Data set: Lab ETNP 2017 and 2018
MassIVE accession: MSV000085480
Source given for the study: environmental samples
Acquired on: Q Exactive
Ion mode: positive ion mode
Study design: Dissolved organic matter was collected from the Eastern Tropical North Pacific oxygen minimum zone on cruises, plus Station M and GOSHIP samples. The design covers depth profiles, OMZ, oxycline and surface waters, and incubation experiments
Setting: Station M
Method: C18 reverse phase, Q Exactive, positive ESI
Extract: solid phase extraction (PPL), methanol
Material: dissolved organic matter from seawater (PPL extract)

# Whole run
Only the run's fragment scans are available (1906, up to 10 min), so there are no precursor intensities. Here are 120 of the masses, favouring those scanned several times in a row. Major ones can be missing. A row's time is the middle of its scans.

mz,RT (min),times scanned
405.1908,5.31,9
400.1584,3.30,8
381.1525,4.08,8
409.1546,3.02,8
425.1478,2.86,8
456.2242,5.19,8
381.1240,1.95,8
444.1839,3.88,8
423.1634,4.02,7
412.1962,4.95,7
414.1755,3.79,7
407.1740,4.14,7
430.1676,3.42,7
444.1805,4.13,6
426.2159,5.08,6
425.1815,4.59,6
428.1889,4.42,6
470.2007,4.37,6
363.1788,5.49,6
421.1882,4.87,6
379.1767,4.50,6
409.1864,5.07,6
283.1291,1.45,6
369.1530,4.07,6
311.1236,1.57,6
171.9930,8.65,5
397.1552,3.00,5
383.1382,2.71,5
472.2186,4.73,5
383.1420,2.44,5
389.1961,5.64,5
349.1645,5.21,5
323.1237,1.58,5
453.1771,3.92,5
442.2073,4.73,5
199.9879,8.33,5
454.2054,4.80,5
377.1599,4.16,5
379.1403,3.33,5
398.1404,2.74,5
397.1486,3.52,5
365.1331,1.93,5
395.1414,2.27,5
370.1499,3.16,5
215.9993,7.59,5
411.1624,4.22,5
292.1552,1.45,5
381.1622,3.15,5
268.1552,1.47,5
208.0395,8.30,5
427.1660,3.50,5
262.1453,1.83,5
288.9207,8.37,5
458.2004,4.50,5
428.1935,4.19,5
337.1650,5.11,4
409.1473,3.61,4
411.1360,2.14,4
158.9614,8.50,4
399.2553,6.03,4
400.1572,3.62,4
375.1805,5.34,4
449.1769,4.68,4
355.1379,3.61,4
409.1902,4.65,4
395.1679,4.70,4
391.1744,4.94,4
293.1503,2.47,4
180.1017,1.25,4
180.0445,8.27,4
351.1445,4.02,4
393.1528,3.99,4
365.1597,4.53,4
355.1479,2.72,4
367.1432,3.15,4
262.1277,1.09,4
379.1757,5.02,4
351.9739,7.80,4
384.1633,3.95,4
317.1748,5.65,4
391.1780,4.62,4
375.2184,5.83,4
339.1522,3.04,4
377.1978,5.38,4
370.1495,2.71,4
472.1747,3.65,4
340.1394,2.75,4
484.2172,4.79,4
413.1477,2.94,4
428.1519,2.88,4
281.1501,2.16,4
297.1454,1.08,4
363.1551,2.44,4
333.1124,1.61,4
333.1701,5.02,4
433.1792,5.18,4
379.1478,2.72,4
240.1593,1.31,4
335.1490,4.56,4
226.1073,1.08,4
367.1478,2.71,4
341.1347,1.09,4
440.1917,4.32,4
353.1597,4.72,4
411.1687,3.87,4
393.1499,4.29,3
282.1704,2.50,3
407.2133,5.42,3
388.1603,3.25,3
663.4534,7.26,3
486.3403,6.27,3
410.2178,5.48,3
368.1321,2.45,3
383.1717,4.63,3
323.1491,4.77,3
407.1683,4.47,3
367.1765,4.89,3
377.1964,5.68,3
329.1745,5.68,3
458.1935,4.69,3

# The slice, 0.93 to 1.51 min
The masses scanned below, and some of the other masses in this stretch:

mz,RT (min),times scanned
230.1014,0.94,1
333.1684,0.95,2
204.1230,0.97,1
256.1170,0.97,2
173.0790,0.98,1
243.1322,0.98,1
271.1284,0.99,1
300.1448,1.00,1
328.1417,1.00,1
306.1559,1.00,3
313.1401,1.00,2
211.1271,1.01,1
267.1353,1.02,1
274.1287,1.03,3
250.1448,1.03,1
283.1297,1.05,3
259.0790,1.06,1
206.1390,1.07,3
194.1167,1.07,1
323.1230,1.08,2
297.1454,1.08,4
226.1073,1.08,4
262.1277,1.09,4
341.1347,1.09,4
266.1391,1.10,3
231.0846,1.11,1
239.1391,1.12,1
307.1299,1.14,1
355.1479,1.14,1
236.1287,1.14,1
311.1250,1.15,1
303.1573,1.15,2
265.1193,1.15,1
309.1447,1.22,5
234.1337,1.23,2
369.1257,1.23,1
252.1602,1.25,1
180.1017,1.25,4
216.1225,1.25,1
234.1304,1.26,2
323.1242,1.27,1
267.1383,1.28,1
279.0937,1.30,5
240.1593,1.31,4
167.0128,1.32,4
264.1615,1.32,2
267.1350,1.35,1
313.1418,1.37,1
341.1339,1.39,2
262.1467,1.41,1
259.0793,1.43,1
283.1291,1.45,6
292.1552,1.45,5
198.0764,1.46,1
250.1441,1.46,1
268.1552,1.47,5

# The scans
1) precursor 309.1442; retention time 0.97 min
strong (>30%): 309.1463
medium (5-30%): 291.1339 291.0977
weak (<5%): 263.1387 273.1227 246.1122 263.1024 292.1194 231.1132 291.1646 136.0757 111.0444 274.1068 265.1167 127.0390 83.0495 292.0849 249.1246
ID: C15H21N2O5+; most likely C15H20N2O5 as [M+H]+. No structure assigned. Confidence 0.77.
Peaks: 83.0495: C5H7O+ | 111.0444: C6H7O2+ | 127.0390: C6H7O3+ | 136.0757: C8H10NO+ | 231.1132: C13H15N2O2+ (loss of C2H6O3) | 246.1122: C14H16NO3+ (loss of CH5NO2) | 249.1246: C13H17N2O3+ (loss of C2H4O2) | 263.1024: C13H15N2O4+ (loss of C2H6O) | 263.1387: C14H19N2O3+ (loss of CH2O2) | 273.1227: C15H17N2O3+ (loss of 2 H2O) | 274.1068: C15H16NO4+ (loss of H2O + NH3) | 291.1339: C15H19N2O4+ (loss of H2O) | 292.1194: C15H18NO5+ (loss of NH3) | 309.1463: precursor

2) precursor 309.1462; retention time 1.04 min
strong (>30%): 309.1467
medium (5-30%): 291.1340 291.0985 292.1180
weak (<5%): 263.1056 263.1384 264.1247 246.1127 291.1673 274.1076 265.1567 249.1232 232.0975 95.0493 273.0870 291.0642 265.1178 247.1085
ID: Mass differences fit CO2 to 265.1567, CH3NO to 264.1247, C2H6O to 263.1056. Fragments with one fitting formula: 95.0493 C6H7O+. No confident formula. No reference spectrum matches.

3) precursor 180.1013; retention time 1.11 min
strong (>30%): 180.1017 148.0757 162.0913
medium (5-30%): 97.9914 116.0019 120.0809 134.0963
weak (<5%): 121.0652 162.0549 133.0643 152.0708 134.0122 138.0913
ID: C10H14NO2+; most likely C10H13NO2 as [M+H]+. No structure assigned. Confidence 0.75.
Peaks: 120.0809: C8H10N+ (loss of C2H4O2) | 121.0652: C8H9O+ (loss of C2H5NO) | 133.0643: C9H9O+ (loss of CH5NO) | 134.0963: C9H12N+ (loss of CH2O2) | 148.0757: C9H10NO+ (loss of CH4O) | 152.0708: C8H10NO2+ (loss of C2H4) | 162.0913: C10H12NO+ (loss of H2O) | 180.1017: precursor

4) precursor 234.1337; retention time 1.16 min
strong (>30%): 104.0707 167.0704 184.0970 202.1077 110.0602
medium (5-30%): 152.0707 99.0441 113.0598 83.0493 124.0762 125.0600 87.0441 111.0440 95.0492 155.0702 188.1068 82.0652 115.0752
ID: Composition C10H20NO5+; not identified further. Confidence 1.00.
Peaks: 82.0652: C5H8N+ | 83.0493: C5H7O+ | 87.0441: C4H7O2+ | 95.0492: C6H7O+ | 99.0441: C5H7O2+ | 104.0707: C4H10NO2+ | 110.0602: C6H8NO+ | 111.0440: C6H7O2+ | 113.0598: C6H9O2+ | 115.0752: C6H11O2+ | 124.0762: C7H10NO+ | 125.0600: C7H9O2+ | 152.0707: C8H10NO2+ | 155.0702: C8H11O3+ | 167.0704: C9H11O3+ | 184.0970: C9H14NO3+ | 202.1077: C9H16NO4+ (loss of CH4O)

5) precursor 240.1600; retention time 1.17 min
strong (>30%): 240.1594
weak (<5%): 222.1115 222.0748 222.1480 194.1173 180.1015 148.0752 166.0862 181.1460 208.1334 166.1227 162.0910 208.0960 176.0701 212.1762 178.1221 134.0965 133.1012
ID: Composition C13H22NO3+; not identified further. Confidence 0.94.
Peaks: 133.1012: C10H13+ | 134.0965: C9H12N+ | 162.0910: C10H12NO+ | 166.0862: C9H12NO2+ (loss of C4H10O) | 166.1227: C10H16NO+ (loss of C3H6O2) | 178.1221: C11H16NO+ (loss of C2H6O2) | 180.1015: C10H14NO2+ (loss of C3H8O) | 194.1173: C11H16NO2+ (loss of C2H6O) | 208.1334: C12H18NO2+ (loss of CH4O) | 222.1480: C13H20NO2+ (loss of H2O) | 240.1594: precursor

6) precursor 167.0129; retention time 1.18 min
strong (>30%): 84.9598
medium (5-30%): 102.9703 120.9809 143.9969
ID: Likely inorganic or metal-containing ion. Confidence 0.80.

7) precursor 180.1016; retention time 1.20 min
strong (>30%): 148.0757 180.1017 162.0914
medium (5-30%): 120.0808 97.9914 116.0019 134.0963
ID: Composition C10H14NO2+; not identified further. Confidence 1.00.
Peaks: 120.0808: C8H10N+ (loss of C2H4O2) | 134.0963: C9H12N+ (loss of CH2O2) | 148.0757: C9H10NO+ (loss of CH4O) | 162.0914: C10H12NO+ (loss of H2O) | 180.1017: precursor

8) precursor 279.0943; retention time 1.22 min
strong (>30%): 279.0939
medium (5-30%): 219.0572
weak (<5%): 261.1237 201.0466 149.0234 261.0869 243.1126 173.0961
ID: Ion formula probably C18H16OP+.

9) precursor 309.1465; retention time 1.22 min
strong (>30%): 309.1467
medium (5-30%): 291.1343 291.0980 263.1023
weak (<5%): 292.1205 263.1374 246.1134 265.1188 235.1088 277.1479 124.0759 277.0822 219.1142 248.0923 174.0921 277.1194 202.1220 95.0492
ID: Mass differences fit NH3 to 292.1205, CH4O to 277.1194. Fragments with one fitting formula: 124.0759 C7H10NO+, 95.0492 C6H7O+. No confident formula. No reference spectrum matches.

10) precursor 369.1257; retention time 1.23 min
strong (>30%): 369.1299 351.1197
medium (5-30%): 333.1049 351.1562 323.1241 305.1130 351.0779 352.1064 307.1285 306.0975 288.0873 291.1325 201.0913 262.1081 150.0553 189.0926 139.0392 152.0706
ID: Mass differences fit 2 H2O to 333.1049. Fragments with one fitting formula: 152.0706 C8H10NO2+, 139.0392 C7H7O3+. No confident formula. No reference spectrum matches.

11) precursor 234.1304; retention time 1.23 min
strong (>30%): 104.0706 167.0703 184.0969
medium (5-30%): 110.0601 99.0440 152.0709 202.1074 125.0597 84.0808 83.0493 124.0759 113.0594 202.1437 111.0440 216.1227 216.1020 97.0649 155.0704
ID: Fragments with one fitting formula: 84.0808 C5H10N+. No confident formula. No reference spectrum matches.

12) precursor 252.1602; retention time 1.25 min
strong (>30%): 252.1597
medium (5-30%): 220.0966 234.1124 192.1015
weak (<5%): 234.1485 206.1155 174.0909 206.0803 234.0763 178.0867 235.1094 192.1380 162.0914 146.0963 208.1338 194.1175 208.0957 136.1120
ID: Ion formula probably C14H22NO3+.

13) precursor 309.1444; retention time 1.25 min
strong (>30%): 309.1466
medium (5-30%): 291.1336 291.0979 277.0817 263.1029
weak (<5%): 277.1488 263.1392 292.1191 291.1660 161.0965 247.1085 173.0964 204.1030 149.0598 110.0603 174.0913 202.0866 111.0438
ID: Ion formula probably C15H21N2O5+. Confidence 0.86.
Peaks: 110.0603: C6H8NO+ | 111.0438: C6H7O2+ | 149.0598: C9H9O2+ | 161.0965: C11H13O+ | 173.0964: C12H13O+ | 174.0913: C11H12NO+ | 202.0866: C12H12NO2+ | 204.1030: C12H14NO2+ | 247.1085: C13H15N2O3+ (loss of C2H6O2) | 263.1029: C13H15N2O4+ (loss of C2H6O) | 263.1392: C14H19N2O3+ (loss of CH2O2) | 291.1336: C15H19N2O4+ (loss of H2O) | 292.1191: C15H18NO5+ (loss of NH3) | 309.1466: precursor

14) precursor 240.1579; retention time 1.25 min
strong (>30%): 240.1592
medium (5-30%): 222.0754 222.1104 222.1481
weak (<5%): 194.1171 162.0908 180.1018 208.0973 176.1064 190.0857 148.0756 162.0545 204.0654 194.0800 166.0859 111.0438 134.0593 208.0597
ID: Composition C13H22NO3+; not identified further. Confidence 0.94.
Peaks: 111.0438: C6H7O2+ | 162.0908: C10H12NO+ | 166.0859: C9H12NO2+ (loss of C4H10O) | 176.1064: C11H14NO+ | 180.1018: C10H14NO2+ (loss of C3H8O) | 194.1171: C11H16NO2+ (loss of C2H6O) | 222.1481: C13H20NO2+ (loss of H2O) | 240.1592: precursor

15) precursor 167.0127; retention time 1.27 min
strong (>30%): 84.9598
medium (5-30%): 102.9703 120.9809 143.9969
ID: Likely inorganic or metal-containing ion. Confidence 0.80.

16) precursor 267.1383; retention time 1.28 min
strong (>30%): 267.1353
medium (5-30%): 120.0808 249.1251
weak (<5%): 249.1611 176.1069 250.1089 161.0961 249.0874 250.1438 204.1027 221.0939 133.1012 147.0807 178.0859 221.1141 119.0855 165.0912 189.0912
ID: Mass differences fit C6H6 to 189.0912. Fragments with one fitting formula: 133.1012 C10H13+, 120.0808 C8H10N+, 119.0855 C9H11+. Possible markers: 120.0808 (phenylalanine immonium). No confident formula. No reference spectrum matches.

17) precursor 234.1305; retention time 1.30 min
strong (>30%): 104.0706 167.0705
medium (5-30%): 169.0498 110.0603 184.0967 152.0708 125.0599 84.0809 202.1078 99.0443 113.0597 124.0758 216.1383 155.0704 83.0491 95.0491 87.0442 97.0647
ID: Fragments with one fitting formula: 84.0809 C5H10N+. Possible markers: 84.0809 (lysine or pipecolate immonium). No confident formula. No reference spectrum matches.

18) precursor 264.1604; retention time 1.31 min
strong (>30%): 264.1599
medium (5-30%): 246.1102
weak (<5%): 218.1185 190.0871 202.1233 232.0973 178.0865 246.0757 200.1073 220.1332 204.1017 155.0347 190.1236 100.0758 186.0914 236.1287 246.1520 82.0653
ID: Ion formula probably C15H22NO3+. A better scan would help confirm this. Confidence 0.88.
Peaks: 82.0653: C5H8N+ | 100.0758: C5H10NO+ | 178.0865: C10H12NO2+ (loss of C5H10O) | 186.0914: C12H12NO+ | 190.0871: C11H12NO2+ (loss of C4H10O) | 190.1236: C12H16NO+ (loss of C3H6O2) | 200.1073: C13H14NO+ | 202.1233: C13H16NO+ (loss of C2H6O2) | 204.1017: C12H14NO2+ (loss of C3H8O) | 218.1185: C13H16NO2+ (loss of C2H6O) | 220.1332: C13H18NO2+ (loss of C2H4O) | 236.1287: C13H18NO3+ (loss of C2H4) | 264.1599: precursor

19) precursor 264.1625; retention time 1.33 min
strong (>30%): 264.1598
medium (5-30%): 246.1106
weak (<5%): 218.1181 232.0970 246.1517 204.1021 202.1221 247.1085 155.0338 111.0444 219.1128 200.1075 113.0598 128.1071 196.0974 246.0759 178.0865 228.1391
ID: Mass differences fit H2O to 246.1517. Fragments with one fitting formula: 128.1071 C7H14NO+. No confident formula. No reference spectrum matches.

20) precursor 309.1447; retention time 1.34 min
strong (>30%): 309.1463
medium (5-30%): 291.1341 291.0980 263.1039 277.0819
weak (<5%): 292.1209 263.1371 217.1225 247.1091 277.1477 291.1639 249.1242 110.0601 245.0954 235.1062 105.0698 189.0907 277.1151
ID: Ion formula probably C15H21N2O5+. Confidence 0.81.
Peaks: 105.0698: C8H9+ | 110.0601: C6H8NO+ | 189.0907: C12H13O2+ | 217.1225: C14H17O2+ (loss of CH4N2O3) | 247.1091: C13H15N2O3+ (loss of C2H6O2) | 249.1242: C13H17N2O3+ (loss of C2H4O2) | 263.1039: C13H15N2O4+ (loss of C2H6O) | 291.1341: C15H19N2O4+ (loss of H2O) | 309.1463: precursor

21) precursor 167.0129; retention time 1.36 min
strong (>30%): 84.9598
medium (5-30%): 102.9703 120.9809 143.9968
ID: Likely inorganic or metal-containing ion. Confidence 0.80.

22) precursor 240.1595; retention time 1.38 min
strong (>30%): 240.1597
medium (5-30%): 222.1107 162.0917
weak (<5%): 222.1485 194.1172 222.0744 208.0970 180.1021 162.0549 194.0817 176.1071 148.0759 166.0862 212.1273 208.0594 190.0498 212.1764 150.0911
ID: Composition C13H22NO3+; not identified further. Confidence 0.94.
Peaks: 150.0911: C9H12NO+ (loss of C4H10O2) | 162.0917: C10H12NO+ | 166.0862: C9H12NO2+ (loss of C4H10O) | 176.1071: C11H14NO+ | 180.1021: C10H14NO2+ (loss of C3H8O) | 194.1172: C11H16NO2+ (loss of C2H6O) | 212.1273: C11H18NO3+ (loss of C2H4) | 222.1485: C13H20NO2+ (loss of H2O) | 240.1597: precursor

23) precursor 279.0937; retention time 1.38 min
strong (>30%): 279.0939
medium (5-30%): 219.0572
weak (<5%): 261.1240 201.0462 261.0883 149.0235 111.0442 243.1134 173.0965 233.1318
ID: Ion formula probably C18H16OP+.

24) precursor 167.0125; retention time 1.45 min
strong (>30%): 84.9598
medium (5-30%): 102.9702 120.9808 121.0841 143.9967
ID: Likely inorganic or metal-containing ion. Confidence 0.80.

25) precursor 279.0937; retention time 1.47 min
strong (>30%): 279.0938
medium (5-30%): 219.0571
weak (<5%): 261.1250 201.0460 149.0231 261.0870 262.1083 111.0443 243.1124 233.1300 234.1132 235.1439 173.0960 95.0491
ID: Ion formula probably C18H16OP+.

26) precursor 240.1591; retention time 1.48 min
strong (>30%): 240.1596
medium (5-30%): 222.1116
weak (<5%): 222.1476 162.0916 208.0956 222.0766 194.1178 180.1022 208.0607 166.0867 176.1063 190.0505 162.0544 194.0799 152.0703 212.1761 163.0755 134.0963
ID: Ion formula probably C13H22NO3+.

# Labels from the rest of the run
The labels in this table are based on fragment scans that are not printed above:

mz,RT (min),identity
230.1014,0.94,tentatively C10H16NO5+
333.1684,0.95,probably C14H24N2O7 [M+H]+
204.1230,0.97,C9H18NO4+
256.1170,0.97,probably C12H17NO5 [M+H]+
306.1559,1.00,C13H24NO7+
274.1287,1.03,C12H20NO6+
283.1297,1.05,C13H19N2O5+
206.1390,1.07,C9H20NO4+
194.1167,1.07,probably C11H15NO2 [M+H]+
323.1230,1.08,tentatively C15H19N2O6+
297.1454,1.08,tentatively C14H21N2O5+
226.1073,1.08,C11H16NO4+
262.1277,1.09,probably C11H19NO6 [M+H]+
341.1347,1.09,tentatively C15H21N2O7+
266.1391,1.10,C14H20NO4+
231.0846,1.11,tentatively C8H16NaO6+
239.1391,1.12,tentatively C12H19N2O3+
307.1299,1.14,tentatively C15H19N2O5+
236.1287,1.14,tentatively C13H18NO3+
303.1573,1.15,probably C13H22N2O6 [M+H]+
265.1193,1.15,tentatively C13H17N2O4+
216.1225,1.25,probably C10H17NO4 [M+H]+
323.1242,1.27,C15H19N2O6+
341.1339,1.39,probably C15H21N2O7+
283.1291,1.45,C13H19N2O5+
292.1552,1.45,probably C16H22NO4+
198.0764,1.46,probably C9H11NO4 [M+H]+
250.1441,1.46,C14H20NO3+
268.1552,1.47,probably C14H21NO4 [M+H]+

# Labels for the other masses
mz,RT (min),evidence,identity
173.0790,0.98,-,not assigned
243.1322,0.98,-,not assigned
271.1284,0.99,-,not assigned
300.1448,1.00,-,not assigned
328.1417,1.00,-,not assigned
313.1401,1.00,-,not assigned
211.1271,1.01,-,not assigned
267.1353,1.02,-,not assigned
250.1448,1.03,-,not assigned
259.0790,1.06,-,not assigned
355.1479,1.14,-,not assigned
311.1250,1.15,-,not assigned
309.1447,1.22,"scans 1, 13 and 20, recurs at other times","probably C15H20N2O5 [M+H]+ (perhaps background, or a peak's tail)"
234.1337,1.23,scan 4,C10H20NO5+
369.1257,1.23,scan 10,not assigned
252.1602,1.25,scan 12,tentatively C14H22NO3+
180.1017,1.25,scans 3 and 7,probably C10H13NO2 [M+H]+
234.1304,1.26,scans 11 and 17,not assigned
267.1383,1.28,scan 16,not assigned
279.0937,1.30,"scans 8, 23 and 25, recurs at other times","tentatively C18H16OP+ (perhaps background, or a peak's tail)"
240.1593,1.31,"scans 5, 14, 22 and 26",C13H22NO3+
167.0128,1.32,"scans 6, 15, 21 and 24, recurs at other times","probably an inorganic or metal-containing ion (perhaps background, or a peak's tail)"
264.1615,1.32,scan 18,tentatively C15H22NO3+
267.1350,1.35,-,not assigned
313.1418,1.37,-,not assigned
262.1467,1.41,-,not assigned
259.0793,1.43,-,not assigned